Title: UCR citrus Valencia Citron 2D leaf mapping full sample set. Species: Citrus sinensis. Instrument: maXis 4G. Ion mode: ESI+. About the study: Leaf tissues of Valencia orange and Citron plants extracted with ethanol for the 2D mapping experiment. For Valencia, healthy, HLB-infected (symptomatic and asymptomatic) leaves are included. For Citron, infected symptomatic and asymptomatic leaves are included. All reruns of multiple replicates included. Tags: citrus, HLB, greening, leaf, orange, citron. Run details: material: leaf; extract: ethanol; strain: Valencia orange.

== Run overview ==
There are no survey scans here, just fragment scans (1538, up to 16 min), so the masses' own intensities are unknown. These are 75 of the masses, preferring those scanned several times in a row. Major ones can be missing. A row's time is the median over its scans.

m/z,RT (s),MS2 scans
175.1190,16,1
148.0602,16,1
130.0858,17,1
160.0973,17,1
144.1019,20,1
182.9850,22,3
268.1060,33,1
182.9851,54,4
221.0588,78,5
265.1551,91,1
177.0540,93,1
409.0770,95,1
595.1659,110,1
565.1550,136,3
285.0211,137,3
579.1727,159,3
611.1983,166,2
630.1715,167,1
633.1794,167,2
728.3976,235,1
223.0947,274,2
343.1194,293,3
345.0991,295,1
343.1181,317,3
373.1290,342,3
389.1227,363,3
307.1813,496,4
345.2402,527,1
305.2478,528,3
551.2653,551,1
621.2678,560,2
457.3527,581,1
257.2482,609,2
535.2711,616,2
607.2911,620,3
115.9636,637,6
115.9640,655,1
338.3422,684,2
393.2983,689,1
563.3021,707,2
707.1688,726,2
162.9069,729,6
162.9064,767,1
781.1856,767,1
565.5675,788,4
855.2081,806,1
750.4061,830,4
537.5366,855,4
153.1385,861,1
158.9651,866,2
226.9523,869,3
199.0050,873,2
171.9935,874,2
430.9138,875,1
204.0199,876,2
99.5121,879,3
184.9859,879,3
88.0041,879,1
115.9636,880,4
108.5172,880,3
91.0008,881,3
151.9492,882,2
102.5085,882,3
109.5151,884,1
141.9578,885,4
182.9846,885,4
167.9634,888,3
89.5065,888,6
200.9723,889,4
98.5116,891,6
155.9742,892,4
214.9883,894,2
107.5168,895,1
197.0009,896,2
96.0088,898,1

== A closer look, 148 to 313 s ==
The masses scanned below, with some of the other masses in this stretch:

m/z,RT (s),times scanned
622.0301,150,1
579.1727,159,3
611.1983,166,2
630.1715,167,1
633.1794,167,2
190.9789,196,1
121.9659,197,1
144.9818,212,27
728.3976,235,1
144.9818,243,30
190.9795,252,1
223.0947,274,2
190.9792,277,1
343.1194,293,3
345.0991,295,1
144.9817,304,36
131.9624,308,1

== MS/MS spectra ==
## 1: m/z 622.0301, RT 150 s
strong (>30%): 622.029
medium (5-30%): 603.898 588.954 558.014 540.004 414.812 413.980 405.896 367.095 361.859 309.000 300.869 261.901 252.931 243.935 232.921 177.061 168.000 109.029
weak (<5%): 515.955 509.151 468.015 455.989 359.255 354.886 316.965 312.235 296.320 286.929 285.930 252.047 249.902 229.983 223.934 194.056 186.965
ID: Mass differences fit CH2O2 + H2O to 558.014.

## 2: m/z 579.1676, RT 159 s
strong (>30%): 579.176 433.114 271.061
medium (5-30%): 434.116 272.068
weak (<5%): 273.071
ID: [M+H]+ of C27H30O14; a weak lead is Isorhoifolin, CC1OC(OCC2OC(Oc3cc(O)c4c(=O)cc(-c5ccc(O)cc5)oc4c3)C(O)C(O)C2O)C(O)C(O)C1O or something close to it. Estimated probability 0.66.
Peak assignments: 271.061 C15H11O5+; 433.114 C21H21O10+ (C6H10O4 lost); 579.176 C27H31O14+ precursor

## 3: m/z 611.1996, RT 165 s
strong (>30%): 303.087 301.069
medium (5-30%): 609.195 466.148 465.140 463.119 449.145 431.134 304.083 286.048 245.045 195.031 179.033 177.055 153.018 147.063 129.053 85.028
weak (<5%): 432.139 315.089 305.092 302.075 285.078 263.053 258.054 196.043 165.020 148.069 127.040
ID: The ion is C28H35O15+. Estimated probability 1.00. Likely class: Flavonoids.
Peak assignments: 85.028 C4H5O2+; 147.063 C6H11O4+; 153.018 C7H5O4+; 177.055 C10H9O3+; 179.033 C9H7O4+; 245.045 C13H9O5+; 263.053 C13H11O6+; 301.069 C16H13O6+; 303.087 C16H15O6+; 315.089 C10H19O11+; 431.134 C22H23O9+ (C6H12O6 lost); 449.145 C22H25O10+ (C6H10O5 lost); 463.119 C22H23O11+ (C6H12O4 lost); 465.140 C22H25O11+ (C6H10O4 lost)

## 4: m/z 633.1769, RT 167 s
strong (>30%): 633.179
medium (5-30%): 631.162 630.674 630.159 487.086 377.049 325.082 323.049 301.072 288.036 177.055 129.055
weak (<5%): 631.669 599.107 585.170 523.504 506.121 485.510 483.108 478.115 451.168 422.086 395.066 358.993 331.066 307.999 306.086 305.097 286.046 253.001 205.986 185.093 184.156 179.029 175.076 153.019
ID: Best ion formula, uncertain: C28H34NaO15+.

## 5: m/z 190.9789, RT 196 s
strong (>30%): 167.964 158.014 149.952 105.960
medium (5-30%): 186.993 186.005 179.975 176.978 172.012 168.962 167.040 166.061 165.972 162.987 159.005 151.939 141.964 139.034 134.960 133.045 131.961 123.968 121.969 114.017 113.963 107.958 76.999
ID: Likely inorganic or metal-containing ion. A better scan would help confirm this. Estimated probability 0.78.

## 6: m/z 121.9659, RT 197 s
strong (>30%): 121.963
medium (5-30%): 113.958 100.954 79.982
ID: Likely inorganic or metal-containing ion. A better scan would help confirm this. Estimated probability 0.76.

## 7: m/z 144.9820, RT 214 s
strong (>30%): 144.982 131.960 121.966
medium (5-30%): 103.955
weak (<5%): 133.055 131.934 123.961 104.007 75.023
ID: Best ion formula, uncertain: C5H2N2NaS+. A better scan would help confirm this. Much of the strong signal is not assigned to this ion.

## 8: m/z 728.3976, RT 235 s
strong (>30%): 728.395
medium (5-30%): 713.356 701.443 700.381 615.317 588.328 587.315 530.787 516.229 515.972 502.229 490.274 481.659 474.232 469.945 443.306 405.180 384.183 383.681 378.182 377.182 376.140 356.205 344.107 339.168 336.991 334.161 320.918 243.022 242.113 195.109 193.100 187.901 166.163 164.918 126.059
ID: Best ion formula, uncertain: C36H54N7O9+. A better scan would help confirm this. Estimated probability 0.77.
Chance of each structure for C36H53N7O9 [M+H]+: CC(C)CC1NC(=O)C(Cc2ccc(O)cc2)NC(=O)CNC(=O)C(CO)NC(=O)C2CCCN2C(=O)C2CCCN2C(=O)C(CC(C)C)NC1=O 0.17; Citrusin III, CC(C)CC1NC(=O)C2CCCN2C(=O)C(CO)NC(=O)CNC(=O)C(Cc2ccc(O)cc2)NC(=O)C2CCCN2C(=O)C(CC(C)C)NC1=O 0.07; not listed 0.76
Peak assignments: 193.100 C15H13+; 405.180 C24H25N2O4+; 502.229 C24H32N5O7+; 516.229 C26H34N3O8+; 588.328 C31H46N3O8+ (C5H8N4O lost); 615.317 C35H43N4O6+; 728.395 C36H54N7O9+ precursor

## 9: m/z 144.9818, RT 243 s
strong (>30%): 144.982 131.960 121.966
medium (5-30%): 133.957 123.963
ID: Likely inorganic or metal-containing ion. Estimated probability 0.80.

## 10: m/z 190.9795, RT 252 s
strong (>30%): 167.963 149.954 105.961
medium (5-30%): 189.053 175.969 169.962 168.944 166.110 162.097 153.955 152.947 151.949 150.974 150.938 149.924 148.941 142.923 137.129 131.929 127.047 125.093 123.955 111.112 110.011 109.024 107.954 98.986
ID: Likely inorganic or metal-containing ion. A better scan would help confirm this. Estimated probability 0.78.

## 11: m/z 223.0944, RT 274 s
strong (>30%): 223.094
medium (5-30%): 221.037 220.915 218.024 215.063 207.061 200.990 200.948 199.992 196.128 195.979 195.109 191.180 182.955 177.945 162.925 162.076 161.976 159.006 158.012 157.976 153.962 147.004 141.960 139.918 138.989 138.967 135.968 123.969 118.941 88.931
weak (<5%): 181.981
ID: Best ion formula, uncertain: C10H16NaO4+. This ion alone may not settle the call.

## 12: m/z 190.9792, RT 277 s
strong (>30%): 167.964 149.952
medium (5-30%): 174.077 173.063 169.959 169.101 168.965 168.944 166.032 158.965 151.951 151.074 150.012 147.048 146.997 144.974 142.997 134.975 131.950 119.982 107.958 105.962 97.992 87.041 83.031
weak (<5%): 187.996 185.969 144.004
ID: Likely inorganic or metal-containing ion. Estimated probability 0.80.

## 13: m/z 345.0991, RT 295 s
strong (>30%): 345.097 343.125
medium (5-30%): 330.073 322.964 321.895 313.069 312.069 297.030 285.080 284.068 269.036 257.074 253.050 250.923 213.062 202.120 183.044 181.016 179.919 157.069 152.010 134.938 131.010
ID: The ion is C18H17O7+. A better scan would help confirm this.

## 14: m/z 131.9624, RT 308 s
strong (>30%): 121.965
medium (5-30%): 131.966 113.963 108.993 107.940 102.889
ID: Likely inorganic or metal-containing ion. Estimated probability 0.80.

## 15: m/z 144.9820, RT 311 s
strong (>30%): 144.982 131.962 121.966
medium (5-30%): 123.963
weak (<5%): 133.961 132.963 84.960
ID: Likely inorganic or metal-containing ion. Estimated probability 0.80.

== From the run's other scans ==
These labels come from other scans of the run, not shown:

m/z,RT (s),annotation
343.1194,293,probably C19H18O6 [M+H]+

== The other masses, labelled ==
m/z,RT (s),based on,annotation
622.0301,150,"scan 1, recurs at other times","unknown (perhaps background, or a peak's tail)"
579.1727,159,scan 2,"tentatively Isorhoifolin or an isomer, C27H30O14 [M+H]+"
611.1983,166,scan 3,C28H35O15+
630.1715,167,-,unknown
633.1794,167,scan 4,tentatively C28H34NaO15+
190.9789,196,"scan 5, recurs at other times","probably an inorganic or metal-containing ion (perhaps background, or a peak's tail)"
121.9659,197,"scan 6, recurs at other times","probably an inorganic or metal-containing ion (perhaps background, or a peak's tail)"
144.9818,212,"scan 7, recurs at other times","tentatively C5H2N2NaS+ (the spectrum may be mixed) (perhaps background, or a peak's tail)"
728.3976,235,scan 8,tentatively C36H54N7O9+
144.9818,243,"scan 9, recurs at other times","probably an inorganic or metal-containing ion (perhaps background, or a peak's tail)"
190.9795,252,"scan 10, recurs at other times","probably an inorganic or metal-containing ion (perhaps background, or a peak's tail)"
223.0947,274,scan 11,tentatively C10H16NaO4+
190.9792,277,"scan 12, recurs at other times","probably an inorganic or metal-containing ion (perhaps background, or a peak's tail)"
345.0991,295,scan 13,probably C18H17O7+
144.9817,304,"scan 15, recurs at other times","probably an inorganic or metal-containing ion (perhaps background, or a peak's tail)"
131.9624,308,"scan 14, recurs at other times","probably an inorganic or metal-containing ion (perhaps background, or a peak's tail)"